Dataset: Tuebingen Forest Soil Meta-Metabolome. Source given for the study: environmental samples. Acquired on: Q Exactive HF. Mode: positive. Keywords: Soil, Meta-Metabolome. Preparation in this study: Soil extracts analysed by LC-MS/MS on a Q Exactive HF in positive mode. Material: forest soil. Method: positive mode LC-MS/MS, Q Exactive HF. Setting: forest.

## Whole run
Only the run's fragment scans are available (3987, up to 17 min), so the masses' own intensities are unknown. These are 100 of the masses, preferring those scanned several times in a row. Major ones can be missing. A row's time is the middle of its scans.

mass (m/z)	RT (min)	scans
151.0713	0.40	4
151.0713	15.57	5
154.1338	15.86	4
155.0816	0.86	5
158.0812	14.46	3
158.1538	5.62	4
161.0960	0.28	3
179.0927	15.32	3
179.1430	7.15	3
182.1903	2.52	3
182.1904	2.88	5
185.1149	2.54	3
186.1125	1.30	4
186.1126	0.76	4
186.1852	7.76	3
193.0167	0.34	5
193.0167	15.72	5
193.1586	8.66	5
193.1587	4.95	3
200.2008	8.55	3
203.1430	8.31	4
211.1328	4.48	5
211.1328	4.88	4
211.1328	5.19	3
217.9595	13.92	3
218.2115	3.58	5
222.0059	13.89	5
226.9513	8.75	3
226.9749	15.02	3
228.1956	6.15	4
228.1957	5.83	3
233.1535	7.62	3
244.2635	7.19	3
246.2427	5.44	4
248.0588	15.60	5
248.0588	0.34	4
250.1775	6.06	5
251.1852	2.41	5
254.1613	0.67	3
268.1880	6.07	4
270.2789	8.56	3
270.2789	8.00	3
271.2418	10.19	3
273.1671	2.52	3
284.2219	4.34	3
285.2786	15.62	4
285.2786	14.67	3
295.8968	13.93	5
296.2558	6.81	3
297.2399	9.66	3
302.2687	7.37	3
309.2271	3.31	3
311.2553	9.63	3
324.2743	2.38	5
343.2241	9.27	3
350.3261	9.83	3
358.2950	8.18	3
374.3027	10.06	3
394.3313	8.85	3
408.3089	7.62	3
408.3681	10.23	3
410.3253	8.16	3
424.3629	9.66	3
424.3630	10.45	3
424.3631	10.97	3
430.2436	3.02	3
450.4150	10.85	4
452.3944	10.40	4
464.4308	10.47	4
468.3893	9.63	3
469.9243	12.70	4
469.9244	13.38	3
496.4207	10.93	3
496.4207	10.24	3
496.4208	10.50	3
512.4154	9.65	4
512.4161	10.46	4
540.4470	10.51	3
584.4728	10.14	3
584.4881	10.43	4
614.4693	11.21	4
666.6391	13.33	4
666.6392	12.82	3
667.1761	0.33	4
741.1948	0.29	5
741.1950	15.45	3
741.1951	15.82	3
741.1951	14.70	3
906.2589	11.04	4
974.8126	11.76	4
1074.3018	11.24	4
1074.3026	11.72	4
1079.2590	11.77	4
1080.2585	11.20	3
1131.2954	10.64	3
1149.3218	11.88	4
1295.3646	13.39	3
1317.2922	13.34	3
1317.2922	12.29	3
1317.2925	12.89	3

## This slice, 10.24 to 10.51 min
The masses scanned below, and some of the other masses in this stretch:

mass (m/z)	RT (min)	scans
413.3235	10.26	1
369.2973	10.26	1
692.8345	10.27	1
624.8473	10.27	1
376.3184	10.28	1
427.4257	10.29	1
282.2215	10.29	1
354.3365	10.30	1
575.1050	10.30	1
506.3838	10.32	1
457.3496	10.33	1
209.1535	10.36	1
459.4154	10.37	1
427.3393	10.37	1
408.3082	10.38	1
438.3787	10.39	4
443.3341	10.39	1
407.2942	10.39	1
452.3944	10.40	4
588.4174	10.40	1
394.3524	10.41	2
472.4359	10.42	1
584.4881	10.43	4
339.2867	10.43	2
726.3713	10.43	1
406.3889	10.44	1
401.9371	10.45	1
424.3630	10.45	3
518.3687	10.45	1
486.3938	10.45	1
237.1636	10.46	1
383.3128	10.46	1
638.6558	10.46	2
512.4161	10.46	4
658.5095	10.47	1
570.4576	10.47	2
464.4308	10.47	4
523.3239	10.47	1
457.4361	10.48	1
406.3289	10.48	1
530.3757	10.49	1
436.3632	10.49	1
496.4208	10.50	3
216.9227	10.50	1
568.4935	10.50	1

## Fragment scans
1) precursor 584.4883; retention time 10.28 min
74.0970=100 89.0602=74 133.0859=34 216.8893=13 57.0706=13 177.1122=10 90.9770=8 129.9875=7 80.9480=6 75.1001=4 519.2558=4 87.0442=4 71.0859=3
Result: Ion formula probably C34H66NO6+. This spectrum alone may not be enough to confirm it. Estimated probability 0.77.
Peaks:
  87.0442 C4H7O2+
  57.0706 C4H9+

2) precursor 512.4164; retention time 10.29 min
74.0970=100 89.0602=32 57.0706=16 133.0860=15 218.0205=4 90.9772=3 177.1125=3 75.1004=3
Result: Ion formula probably C26H58NO8+. Estimated probability 0.89. Class: Organooxygen compounds.
Peaks:
  133.0860 C6H13O3+
  89.0602 C4H9O2+
  57.0706 C4H9+

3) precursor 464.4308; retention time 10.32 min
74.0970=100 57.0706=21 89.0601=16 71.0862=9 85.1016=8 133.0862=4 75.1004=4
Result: Low-mass fragments fit 89.0601 C4H9O2+, 85.1016 C6H13+, 74.0970 C4H12N+, 71.0862 C5H11+. Commonly read as 89.0601 (polyethylene glycol unit), though other structures fit. Formula: undetermined. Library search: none.

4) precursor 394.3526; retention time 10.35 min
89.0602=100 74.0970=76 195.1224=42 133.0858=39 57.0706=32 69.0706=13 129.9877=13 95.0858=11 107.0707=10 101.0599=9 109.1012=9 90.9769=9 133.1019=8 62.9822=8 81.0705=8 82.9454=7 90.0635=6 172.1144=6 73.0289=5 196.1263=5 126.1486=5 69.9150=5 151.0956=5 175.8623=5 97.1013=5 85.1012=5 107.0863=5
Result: Ion formula probably C21H48NO5+. This spectrum alone may not be enough to confirm it. Estimated probability 0.70.
Peaks:
  195.1224 C8H19O5+
  133.1019 C10H13+
  109.1012 C8H13+
  107.0863 C8H11+
  107.0707 C4H11O3+
  101.0599 C5H9O2+
  97.1013 C7H13+
  95.0858 C7H11+
  85.1012 C6H13+
  81.0705 C6H9+
  73.0289 C3H5O2+
  69.0706 C5H9+
  57.0706 C4H9+

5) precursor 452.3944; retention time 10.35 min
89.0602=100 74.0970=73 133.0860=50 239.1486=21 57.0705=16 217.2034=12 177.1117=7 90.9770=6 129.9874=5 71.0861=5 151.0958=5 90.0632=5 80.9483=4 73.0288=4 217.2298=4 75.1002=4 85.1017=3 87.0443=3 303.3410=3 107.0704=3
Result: Ion formula C24H54NO6+; adduct and structure open. Estimated probability 1.00. Class: Organooxygen compounds.
Peaks:
  239.1486 C10H23O6+
  71.0861 C5H11+
  57.0705 C4H9+

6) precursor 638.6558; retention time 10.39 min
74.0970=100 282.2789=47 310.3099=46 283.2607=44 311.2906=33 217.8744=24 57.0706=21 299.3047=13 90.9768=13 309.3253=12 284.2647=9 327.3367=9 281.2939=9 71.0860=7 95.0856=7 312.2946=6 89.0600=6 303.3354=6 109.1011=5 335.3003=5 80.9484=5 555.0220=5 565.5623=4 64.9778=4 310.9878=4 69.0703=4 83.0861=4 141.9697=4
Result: Low-mass fragments fit 109.1011 C8H13+, 95.0856 C7H11+, 89.0600 C4H9O2+, 74.0970 C4H12N+, 71.0860 C5H11+. Formula: undetermined. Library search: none.

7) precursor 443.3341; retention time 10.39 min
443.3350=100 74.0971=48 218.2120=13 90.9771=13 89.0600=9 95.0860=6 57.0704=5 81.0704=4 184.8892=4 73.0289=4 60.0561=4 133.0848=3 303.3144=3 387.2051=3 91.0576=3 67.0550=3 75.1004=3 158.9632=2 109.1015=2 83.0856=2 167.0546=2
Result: Ion formula probably C23H48NaO6+.

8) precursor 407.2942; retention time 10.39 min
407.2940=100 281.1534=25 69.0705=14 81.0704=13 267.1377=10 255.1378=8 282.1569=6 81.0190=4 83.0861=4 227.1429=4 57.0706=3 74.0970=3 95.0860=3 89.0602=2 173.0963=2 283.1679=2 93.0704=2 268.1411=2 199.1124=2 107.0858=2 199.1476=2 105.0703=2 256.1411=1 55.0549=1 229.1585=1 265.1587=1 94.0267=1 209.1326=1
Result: Ion formula probably C28H39O2+. This spectrum alone may not be enough to confirm it. Estimated probability 0.51.
Peaks:
  407.2940 C28H39O2+ (precursor)
  281.1534 C19H21O2+
  267.1377 C18H19O2+
  265.1587 C19H21O+
  255.1378 C17H19O2+
  229.1585 C16H21O+
  227.1429 C16H19O+
  209.1326 C16H17+
  199.1124 C14H15O+
  173.0963 C12H13O+
  107.0858 C8H11+
  105.0703 C8H9+
  95.0860 C7H11+
  93.0704 C7H9+
  83.0861 C6H11+
  81.0704 C6H9+
  69.0705 C5H9+
  57.0706 C4H9+
  55.0549 C4H7+

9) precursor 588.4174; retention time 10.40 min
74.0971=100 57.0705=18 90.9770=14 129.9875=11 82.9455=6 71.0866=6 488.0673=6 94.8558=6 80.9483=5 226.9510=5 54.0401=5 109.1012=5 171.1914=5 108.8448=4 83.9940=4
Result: Low-mass fragments fit 74.0971 C4H12N+, 57.0705 C4H9+. Candidate ion formulas, none certain: C30H64NNaO4PS+ 0.13. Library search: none.

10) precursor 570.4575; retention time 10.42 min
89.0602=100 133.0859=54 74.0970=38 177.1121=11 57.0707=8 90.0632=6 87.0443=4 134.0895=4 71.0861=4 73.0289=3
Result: Ion formula probably C29H64NO9+. Estimated probability 0.83. Class: Organooxygen compounds.
Peaks:
  177.1121 C8H17O4+
  133.0859 C6H13O3+
  89.0602 C4H9O2+
  87.0443 C4H7O2+
  57.0707 C4H9+

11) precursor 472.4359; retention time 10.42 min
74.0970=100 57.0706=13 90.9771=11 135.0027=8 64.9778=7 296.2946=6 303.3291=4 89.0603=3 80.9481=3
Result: Ion formula probably C28H58NO4+. Estimated probability 0.81. Class: Glycerolipids.
Peaks:
  74.0970 C4H12N+
  57.0706 C4H9+

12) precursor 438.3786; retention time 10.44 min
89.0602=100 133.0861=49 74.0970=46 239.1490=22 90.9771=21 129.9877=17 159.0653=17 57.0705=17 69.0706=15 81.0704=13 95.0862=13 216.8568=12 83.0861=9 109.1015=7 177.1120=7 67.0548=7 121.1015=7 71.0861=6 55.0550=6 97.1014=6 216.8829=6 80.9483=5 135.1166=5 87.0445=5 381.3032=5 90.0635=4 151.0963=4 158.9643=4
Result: Ion formula probably C23H52NO6+. Estimated probability 0.59.
Peaks:
  239.1490 C10H23O6+
  159.0653 C7H11O4+
  151.0963 C6H15O4+
  135.1166 C10H15+
  121.1015 C9H13+
  109.1015 C8H13+
  97.1014 C7H13+
  95.0862 C7H11+
  87.0445 C4H7O2+
  83.0861 C6H11+
  81.0704 C6H9+
  71.0861 C5H11+
  69.0706 C5H9+
  67.0548 C5H7+
  57.0705 C4H9+
  55.0550 C4H7+

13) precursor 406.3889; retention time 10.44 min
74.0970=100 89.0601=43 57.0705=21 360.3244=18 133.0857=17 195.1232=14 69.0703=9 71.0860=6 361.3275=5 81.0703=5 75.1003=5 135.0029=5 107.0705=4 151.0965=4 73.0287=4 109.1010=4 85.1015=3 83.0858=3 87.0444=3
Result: Ion formula probably C23H52NO4+. Estimated probability 0.78.
Peaks:
  151.0965 C6H15O4+
  107.0705 C4H11O3+
  81.0703 C6H9+
  71.0860 C5H11+
  69.0703 C5H9+
  57.0705 C4H9+

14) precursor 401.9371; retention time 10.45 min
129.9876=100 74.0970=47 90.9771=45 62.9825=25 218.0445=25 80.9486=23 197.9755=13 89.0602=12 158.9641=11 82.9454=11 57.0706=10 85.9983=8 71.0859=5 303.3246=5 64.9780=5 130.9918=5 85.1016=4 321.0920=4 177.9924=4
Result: Reads as inorganic or metal-containing ion. Estimated probability 0.80.

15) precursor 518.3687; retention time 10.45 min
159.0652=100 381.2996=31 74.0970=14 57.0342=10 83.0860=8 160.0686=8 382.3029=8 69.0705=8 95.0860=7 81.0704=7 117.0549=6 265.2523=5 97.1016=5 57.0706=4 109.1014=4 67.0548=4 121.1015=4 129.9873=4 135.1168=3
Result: Tentatively 1,3-diacetyloxypropan-2-yl 9-acetyloxyoctadecanoate, CCCCCCCCCC(CCCCCCCC(=O)OC(COC(C)=O)COC(C)=O)OC(C)=O or a related isomer (C27H48O8, [M+NH4]+). Estimated probability 0.51.
Peaks:
  159.0652 C7H11O4+
  117.0549 C5H9O3+
  109.1014 C8H13+
  97.1016 C7H13+
  95.0860 C7H11+
  83.0860 C6H11+
  81.0704 C6H9+
  69.0705 C5H9+
  67.0548 C5H7+
  57.0706 C4H9+
  57.0342 C3H5O+

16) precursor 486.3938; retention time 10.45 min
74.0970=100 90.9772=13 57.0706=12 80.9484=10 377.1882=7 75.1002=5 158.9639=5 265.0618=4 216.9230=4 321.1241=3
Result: Ion formula probably C31H52NO3+. Estimated probability 0.81.
Peaks:
  74.0970 C4H12N+
  57.0706 C4H9+

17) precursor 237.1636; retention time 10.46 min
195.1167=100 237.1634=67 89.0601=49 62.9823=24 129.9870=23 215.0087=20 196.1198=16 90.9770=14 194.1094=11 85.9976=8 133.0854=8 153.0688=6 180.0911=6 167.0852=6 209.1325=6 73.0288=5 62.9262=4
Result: Precursor loses C3H6 to 195.1167. Low-mass fragments fit 89.0601 C4H9O2+. Commonly read as 89.0601 (polyethylene glycol unit), though other structures fit. Formula: undetermined. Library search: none.

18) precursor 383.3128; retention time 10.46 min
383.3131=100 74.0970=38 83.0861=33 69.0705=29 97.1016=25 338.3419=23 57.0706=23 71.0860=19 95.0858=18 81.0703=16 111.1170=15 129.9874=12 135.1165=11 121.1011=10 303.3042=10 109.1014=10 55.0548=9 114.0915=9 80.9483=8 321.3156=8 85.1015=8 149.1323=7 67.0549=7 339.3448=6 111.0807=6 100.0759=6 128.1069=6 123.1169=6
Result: Ion C21H44NaO4+, likely [M+Na]+ of C21H44O4; structure open. Estimated probability 0.90. Class: Organooxygen compounds. Another ion of the same compound would help confirm this.
Peaks:
  383.3131 C21H44NaO4+ (precursor)
  149.1323 C11H17+
  135.1165 C10H15+
  123.1169 C9H15+
  121.1011 C9H13+
  111.1170 C8H15+
  111.0807 C7H11O+
  109.1014 C8H13+
  97.1016 C7H13+
  95.0858 C7H11+
  85.1015 C6H13+
  83.0861 C6H11+
  81.0703 C6H9+
  71.0860 C5H11+
  69.0705 C5H9+
  67.0549 C5H7+
  57.0706 C4H9+
  55.0548 C4H7+

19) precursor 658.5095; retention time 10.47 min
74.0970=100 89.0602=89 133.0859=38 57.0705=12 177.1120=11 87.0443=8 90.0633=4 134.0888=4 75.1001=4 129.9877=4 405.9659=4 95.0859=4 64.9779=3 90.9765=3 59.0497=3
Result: Ion formula probably C33H72NO11+. This spectrum alone may not be enough to confirm it. Estimated probability 0.78.
Peaks:
  177.1120 C8H17O4+
  133.0859 C6H13O3+
  89.0602 C4H9O2+
  87.0443 C4H7O2+
  57.0705 C4H9+

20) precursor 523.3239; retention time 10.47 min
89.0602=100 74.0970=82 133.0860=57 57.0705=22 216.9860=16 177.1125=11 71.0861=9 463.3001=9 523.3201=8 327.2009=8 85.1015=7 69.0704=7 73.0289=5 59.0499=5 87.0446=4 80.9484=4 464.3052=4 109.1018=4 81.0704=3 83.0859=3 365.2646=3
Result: Comes out with scan 15, and the two masses fit one molecule, C27H48O8, as [M+NH4]+ there and [M+Na]+ here. That would make the ion C27H48NaO8+.
Peaks:
  523.3201 C27H48NaO8+ (precursor)
  87.0446 C4H7O2+
  85.1015 C6H13+
  73.0289 C3H5O2+
  71.0861 C5H11+
  69.0704 C5H9+
  59.0499 C3H7O+
  57.0705 C4H9+

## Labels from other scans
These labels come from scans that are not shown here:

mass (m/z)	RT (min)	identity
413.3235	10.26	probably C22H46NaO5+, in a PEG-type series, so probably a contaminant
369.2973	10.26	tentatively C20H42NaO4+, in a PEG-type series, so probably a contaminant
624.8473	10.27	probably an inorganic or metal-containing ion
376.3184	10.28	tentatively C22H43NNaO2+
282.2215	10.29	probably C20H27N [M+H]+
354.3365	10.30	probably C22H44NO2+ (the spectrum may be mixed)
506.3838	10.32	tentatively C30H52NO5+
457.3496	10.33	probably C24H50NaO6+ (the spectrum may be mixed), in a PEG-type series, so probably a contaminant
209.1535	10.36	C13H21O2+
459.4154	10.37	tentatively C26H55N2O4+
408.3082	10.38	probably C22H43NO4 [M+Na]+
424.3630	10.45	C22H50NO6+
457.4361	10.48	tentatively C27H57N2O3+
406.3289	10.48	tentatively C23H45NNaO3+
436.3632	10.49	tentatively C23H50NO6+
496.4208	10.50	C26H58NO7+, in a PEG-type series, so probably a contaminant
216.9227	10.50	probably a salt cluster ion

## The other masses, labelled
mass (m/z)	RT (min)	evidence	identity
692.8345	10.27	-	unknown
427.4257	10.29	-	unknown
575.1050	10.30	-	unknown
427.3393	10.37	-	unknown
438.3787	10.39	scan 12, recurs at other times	tentatively C23H52NO6+ (perhaps background, or a peak's tail)
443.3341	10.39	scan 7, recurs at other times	tentatively C23H48NaO6+ (perhaps background, or a peak's tail)
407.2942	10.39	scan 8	tentatively C28H39O2+
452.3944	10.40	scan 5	C24H54NO6+, in a PEG-type series, so probably a contaminant
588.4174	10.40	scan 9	unknown
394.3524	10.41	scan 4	tentatively C21H48NO5+
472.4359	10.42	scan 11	tentatively C28H58NO4+
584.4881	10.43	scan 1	tentatively C34H66NO6+
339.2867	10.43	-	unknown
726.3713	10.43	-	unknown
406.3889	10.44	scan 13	tentatively C23H52NO4+, in a PEG-type series, so probably a contaminant
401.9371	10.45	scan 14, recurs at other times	probably an inorganic or metal-containing ion (perhaps background, or a peak's tail)
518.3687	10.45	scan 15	tentatively 1,3-diacetyloxypropan-2-yl 9-acetyloxyoctadecanoate or an isomer, C27H48O8 [M+NH4]+
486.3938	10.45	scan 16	tentatively C31H52NO3+
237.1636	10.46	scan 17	unknown
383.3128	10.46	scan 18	probably C21H44O4 [M+Na]+
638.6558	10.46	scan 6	unknown
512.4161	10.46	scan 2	tentatively C26H58NO8+
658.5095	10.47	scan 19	tentatively C33H72NO11+
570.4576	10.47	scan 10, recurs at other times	tentatively C29H64NO9+ (perhaps background, or a peak's tail)
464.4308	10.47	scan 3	unknown
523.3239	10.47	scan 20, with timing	probably [M+Na]+ of the molecule that gives 518.3687 (C27H48O8)
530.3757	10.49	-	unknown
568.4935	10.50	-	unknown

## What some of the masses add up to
- At 10.45 min, 2 masses probably come from one molecule, tentatively 1,3-diacetyloxypropan-2-yl 9-acetyloxyoctadecanoate or an isomer (C27H48O8): 518.3687 [M+NH4]+ and 523.3239 [M+Na]+.